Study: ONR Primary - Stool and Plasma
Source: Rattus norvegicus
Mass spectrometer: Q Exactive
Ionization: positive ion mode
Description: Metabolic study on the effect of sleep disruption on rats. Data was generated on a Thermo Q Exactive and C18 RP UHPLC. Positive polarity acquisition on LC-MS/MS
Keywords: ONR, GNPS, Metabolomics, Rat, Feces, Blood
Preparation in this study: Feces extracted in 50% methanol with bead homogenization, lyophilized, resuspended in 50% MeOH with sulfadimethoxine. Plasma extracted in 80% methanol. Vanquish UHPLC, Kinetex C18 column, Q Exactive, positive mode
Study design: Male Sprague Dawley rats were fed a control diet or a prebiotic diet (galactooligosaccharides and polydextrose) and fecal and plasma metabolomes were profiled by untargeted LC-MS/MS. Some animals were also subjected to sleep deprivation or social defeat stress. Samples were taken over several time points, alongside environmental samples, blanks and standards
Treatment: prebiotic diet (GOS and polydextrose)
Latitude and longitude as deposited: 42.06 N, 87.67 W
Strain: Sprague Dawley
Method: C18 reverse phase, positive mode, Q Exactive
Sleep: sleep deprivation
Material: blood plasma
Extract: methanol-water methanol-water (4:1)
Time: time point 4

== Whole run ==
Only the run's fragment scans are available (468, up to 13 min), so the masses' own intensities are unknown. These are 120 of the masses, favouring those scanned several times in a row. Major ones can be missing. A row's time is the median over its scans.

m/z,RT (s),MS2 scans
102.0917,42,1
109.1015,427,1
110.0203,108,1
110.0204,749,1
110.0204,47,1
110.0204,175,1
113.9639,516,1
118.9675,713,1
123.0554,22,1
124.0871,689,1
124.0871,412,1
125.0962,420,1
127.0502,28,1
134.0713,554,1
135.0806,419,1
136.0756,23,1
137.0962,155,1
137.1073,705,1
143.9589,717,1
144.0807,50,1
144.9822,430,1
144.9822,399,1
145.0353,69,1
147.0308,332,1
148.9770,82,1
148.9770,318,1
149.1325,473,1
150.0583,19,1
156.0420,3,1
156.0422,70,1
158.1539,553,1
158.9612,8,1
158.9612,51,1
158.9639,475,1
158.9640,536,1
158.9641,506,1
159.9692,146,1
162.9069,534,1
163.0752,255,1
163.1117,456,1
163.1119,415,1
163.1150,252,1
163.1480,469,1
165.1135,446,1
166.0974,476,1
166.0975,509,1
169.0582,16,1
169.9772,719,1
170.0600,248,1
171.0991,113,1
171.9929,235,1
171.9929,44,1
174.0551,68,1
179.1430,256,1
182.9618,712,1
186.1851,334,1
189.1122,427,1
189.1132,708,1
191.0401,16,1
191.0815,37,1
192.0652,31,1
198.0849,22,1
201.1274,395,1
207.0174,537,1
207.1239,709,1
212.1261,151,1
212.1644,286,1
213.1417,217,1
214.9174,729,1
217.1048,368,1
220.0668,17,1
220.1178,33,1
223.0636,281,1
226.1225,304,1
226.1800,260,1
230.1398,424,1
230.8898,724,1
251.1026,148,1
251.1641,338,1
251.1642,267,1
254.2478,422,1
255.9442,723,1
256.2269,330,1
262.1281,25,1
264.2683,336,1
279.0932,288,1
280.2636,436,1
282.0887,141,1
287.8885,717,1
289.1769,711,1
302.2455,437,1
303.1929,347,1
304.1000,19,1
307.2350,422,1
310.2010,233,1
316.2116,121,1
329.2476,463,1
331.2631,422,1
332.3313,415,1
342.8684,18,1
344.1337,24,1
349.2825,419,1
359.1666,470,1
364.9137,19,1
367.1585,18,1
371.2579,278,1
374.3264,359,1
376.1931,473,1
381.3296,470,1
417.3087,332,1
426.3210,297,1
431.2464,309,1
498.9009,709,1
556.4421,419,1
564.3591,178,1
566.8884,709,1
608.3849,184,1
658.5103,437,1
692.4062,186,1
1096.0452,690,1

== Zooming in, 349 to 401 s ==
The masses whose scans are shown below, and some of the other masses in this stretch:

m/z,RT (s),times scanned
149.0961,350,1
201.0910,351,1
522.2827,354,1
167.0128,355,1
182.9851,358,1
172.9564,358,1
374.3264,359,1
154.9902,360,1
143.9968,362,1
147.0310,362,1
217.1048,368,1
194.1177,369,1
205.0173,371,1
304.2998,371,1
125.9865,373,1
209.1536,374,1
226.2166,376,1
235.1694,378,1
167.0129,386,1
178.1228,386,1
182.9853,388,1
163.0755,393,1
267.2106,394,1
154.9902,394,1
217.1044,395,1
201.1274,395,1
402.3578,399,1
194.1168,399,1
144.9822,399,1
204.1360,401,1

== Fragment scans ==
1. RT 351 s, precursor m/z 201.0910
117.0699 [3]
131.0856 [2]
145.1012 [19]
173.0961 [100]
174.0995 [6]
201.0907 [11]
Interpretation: Composition C13H13O2+; not identified further. (p = 0.99).
Peak assignments: m/z 201.0907 C13H13O2+ precursor; m/z 173.0961 C12H13O+ (loss of CO); m/z 145.1012 C11H13+ (loss of C2O2)

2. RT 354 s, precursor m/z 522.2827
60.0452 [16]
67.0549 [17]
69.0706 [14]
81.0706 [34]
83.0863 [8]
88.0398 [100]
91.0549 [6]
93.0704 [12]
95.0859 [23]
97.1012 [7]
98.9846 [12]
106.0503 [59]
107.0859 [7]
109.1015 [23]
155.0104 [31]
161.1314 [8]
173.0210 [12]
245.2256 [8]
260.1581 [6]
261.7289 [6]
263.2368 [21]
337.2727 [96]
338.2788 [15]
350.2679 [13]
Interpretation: A weak lead: LPS 18:2, C24H44NO9P, [M+H]+. (p = 0.65).
Peak assignments: m/z 263.2368 C18H31O+; m/z 173.0210 C3H10O6P+; m/z 155.0104 C3H8O5P+; m/z 109.1015 C8H13+; m/z 107.0859 C8H11+; m/z 106.0503 C3H8NO3+; m/z 98.9846 H4O4P+; m/z 97.1012 C7H13+; m/z 95.0859 C7H11+; m/z 93.0704 C7H9+; m/z 91.0549 C7H7+; m/z 88.0398 C3H6NO2+; m/z 83.0863 C6H11+; m/z 81.0706 C6H9+; m/z 69.0706 C5H9+; m/z 67.0549 C5H7+; m/z 60.0452 C2H6NO+

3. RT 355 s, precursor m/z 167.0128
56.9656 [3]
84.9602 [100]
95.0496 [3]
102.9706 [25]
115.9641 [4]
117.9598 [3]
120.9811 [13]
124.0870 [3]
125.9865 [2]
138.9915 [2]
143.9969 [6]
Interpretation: Likely inorganic or metal-containing ion. (p = 0.80)

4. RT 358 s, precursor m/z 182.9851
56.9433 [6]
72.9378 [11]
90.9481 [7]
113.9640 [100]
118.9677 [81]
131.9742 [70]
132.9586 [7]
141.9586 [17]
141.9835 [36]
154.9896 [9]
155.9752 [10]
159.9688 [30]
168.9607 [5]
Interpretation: Likely inorganic or metal-containing ion. (p = 0.80)

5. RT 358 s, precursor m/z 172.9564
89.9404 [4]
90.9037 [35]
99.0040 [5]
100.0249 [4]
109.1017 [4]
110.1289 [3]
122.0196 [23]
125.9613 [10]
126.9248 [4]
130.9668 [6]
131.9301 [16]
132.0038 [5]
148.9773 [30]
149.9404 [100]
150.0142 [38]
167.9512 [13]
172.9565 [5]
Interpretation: Likely inorganic or metal-containing ion. (p = 0.80)

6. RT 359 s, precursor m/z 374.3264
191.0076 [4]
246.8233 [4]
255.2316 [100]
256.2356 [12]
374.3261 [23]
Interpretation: Composition C21H44NO4+; not identified further. (p = 0.99).
Peak assignments: m/z 374.3261 C21H44NO4+ precursor; m/z 255.2316 C16H31O2+

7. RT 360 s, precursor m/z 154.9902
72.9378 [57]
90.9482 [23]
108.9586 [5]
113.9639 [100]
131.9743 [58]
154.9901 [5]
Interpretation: Likely inorganic or metal-containing ion. (p = 0.80)

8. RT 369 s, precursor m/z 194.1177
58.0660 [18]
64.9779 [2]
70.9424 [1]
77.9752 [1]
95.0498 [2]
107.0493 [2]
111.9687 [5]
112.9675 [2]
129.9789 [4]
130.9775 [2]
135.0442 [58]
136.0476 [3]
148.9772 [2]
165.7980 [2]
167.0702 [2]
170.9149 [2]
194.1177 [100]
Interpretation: Composition C11H16NO2+; not identified further. A better scan would help confirm this. (p = 0.97).
Peak assignments: m/z 194.1177 C11H16NO2+ precursor; m/z 135.0442 C8H7O2+ (loss of C3H9N); m/z 58.0660 C3H8N+
Chance of each structure for C11H16NO2 [M]+: (4-carboxyphenyl)methyl-trimethylazanium, C[N+](C)(C)Cc1ccc(C(=O)O)cc1 (47%); not listed (53%)

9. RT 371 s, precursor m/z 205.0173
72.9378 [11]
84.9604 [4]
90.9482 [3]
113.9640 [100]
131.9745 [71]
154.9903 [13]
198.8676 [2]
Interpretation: Likely inorganic or metal-containing ion. (p = 0.80)

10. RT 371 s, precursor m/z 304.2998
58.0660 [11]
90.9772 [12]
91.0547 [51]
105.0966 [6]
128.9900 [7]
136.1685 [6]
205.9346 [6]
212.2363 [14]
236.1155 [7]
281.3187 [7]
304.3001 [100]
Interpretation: Composition C21H38N+; not identified further. A better scan would help confirm this.

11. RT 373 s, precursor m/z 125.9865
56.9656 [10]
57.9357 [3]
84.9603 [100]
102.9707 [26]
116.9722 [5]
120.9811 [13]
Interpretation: Reads as calcium adduct ion (CaC3H4NO2+). (p = 0.65)

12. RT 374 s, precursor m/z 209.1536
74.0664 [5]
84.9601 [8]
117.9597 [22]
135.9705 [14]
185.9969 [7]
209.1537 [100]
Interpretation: Tentative composition C13H21O2+.

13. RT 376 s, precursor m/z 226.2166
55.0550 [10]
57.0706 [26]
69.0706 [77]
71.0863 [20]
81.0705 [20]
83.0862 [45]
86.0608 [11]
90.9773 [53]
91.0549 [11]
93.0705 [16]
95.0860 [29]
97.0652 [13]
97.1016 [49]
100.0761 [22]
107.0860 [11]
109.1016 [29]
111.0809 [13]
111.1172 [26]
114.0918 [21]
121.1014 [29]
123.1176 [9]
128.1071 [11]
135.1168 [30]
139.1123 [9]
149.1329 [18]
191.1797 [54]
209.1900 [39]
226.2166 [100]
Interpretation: Composition C14H28NO+; not identified further. (p = 1.00). Class: Fatty Acyls.
Peak assignments: m/z 226.2166 C14H28NO+ precursor; m/z 209.1900 C14H25O+ (loss of NH3); m/z 191.1797 C14H23+ (loss of H2O + NH3); m/z 149.1329 C11H17+; m/z 139.1123 C9H15O+ (loss of C5H13N); m/z 128.1071 C7H14NO+ (loss of C7H14); m/z 123.1176 C9H15+; m/z 121.1014 C9H13+; m/z 114.0918 C6H12NO+; m/z 111.1172 C8H15+; m/z 111.0809 C7H11O+; m/z 109.1016 C8H13+; m/z 107.0860 C8H11+; m/z 100.0761 C5H10NO+; m/z 97.1016 C7H13+; m/z 97.0652 C6H9O+; m/z 95.0860 C7H11+; m/z 93.0705 C7H9+; m/z 91.0549 C7H7+; m/z 86.0608 C4H8NO+; m/z 83.0862 C6H11+; m/z 81.0705 C6H9+; m/z 71.0863 C5H11+; m/z 69.0706 C5H9+; m/z 57.0706 C4H9+; m/z 55.0550 C4H7+

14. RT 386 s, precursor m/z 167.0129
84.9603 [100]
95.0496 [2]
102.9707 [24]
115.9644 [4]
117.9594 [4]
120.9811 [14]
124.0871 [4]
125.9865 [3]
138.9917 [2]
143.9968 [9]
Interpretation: Likely inorganic or metal-containing ion. (p = 0.80)

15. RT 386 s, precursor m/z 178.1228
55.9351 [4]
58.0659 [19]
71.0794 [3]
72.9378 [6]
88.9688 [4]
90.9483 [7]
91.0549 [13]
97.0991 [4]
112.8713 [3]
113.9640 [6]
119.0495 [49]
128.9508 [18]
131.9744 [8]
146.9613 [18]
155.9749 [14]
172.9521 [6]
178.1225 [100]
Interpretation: Composition C11H16NO+; not identified further.

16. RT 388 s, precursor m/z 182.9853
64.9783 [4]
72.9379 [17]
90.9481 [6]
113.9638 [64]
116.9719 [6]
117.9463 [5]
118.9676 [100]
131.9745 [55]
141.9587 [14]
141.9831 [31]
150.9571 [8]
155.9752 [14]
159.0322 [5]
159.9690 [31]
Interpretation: Likely inorganic or metal-containing ion. (p = 0.80)

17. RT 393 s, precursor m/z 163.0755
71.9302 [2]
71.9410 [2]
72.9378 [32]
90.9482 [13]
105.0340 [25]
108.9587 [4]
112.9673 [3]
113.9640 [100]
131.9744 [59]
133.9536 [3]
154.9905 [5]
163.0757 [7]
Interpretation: Composition C10H11O2+; not identified further. Much of the strong signal is not assigned to this ion.

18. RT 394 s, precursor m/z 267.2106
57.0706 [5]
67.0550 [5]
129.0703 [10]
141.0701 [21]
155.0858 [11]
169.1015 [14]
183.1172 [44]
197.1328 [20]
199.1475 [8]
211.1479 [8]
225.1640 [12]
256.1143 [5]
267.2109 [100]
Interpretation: Composition C20H27+; not identified further. (p = 0.97).
Peak assignments: m/z 267.2109 C20H27+ precursor; m/z 225.1640 C17H21+ (loss of C3H6); m/z 211.1479 C16H19+ (loss of C4H8); m/z 199.1475 C15H19+ (loss of C5H8); m/z 197.1328 C15H17+ (loss of C5H10); m/z 183.1172 C14H15+ (loss of C6H12); m/z 169.1015 C13H13+ (loss of C7H14); m/z 155.0858 C12H11+; m/z 141.0701 C11H9+; m/z 129.0703 C10H9+; m/z 67.0550 C5H7+; m/z 57.0706 C4H9+
Chance of each structure for C20H28O [M+H-H2O]+: Dehydroabietal, CC(C)c1ccc2c(c1)CCC1C(C)(C=O)CCCC21C (22%); not listed (78%)

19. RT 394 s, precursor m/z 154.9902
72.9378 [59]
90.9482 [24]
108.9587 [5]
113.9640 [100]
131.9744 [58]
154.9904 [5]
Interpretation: Likely inorganic or metal-containing ion. (p = 0.80)

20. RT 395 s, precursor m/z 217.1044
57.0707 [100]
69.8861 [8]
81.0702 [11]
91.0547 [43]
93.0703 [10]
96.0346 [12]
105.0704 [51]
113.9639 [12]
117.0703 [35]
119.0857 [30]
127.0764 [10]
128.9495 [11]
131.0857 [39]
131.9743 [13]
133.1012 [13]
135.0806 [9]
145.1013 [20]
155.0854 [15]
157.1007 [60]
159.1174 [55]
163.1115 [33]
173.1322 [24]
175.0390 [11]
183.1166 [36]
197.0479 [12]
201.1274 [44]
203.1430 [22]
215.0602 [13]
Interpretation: Precursor loses H2S to 183.1166. Low-mass fragments fit 159.1174 C12H15+, 155.0854 C12H11+, 145.1013 C11H13+, 133.1012 C10H13+, 131.0857 C10H11+, 119.0857 C9H11+, 117.0703 C9H9+, 105.0704 C8H9+, 93.0703 C7H9+, 91.0547 C7H7+, 81.0702 C6H9+. Formula: undetermined. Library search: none.

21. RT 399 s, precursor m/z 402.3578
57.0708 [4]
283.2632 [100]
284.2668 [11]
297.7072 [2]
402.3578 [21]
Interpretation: [M]+ of C23H48NO4; probably 2-hexadecanoyloxyethyl-bis(2-hydroxyethyl)-methylazanium, CCCCCCCCCCCCCCCC(=O)OCC[N+](C)(CCO)CCO or a near isomer. (p = 0.70).
Peak assignments: m/z 402.3578 C23H48NO4+ precursor; m/z 283.2632 C18H35O2+; m/z 57.0708 C4H9+

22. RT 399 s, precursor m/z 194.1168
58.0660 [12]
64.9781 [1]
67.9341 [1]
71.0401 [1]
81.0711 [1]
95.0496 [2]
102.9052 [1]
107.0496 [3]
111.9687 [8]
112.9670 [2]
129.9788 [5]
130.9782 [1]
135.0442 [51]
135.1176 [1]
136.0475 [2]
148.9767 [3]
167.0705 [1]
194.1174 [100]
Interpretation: Composition C11H16NO2+; not identified further. A better scan would help confirm this. (p = 0.91).
Peak assignments: m/z 194.1174 C11H16NO2+ precursor; m/z 135.0442 C8H7O2+ (loss of C3H9N); m/z 107.0496 C7H7O+ (loss of C4H9NO); m/z 58.0660 C3H8N+
Chance of each structure for C11H16NO2 [M]+: (4-carboxyphenyl)methyl-trimethylazanium, C[N+](C)(C)Cc1ccc(C(=O)O)cc1 (43%); not listed (57%)

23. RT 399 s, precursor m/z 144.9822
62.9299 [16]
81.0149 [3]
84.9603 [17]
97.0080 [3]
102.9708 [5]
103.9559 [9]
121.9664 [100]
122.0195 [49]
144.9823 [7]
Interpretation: Likely inorganic or metal-containing ion. (p = 0.80)

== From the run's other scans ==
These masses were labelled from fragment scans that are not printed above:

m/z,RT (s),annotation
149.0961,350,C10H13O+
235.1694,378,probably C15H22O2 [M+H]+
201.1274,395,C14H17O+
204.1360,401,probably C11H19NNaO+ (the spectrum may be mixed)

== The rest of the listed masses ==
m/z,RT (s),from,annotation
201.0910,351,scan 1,C13H13O2+
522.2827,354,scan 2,"tentatively LPS 18:2, C24H44NO9P [M+H]+"
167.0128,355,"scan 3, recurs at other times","probably an inorganic or metal-containing ion (perhaps background, or a peak's tail)"
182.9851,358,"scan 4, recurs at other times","probably an inorganic or metal-containing ion (perhaps background, or a peak's tail)"
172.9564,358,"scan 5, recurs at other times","probably an inorganic or metal-containing ion (perhaps background, or a peak's tail)"
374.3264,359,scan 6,C21H44NO4+
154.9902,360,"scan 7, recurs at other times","probably an inorganic or metal-containing ion (perhaps background, or a peak's tail)"
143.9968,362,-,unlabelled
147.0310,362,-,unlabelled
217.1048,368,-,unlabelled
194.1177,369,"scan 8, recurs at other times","probably C11H16NO2+ (perhaps background, or a peak's tail)"
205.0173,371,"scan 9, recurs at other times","probably an inorganic or metal-containing ion (perhaps background, or a peak's tail)"
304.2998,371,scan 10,probably C21H38N+
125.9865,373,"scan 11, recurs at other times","probably a calcium adduct ion (perhaps background, or a peak's tail)"
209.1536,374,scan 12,tentatively C13H21O2+
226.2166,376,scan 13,C14H28NO+
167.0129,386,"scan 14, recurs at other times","probably an inorganic or metal-containing ion (perhaps background, or a peak's tail)"
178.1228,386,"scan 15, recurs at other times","probably C11H16NO+ (perhaps background, or a peak's tail)"
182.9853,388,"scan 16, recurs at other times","probably an inorganic or metal-containing ion (perhaps background, or a peak's tail)"
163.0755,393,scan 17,probably C10H11O2+ (the spectrum may be mixed)
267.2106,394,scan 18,C20H27+
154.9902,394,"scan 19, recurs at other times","probably an inorganic or metal-containing ion (perhaps background, or a peak's tail)"
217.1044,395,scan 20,unlabelled
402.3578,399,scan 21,"likely 2-hexadecanoyloxyethyl-bis(2-hydroxyethyl)-methylazanium or an isomer, C23H48NO4 [M]+, usually a lab contaminant"
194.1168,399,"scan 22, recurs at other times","probably C11H16NO2+ (perhaps background, or a peak's tail)"
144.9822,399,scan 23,probably an inorganic or metal-containing ion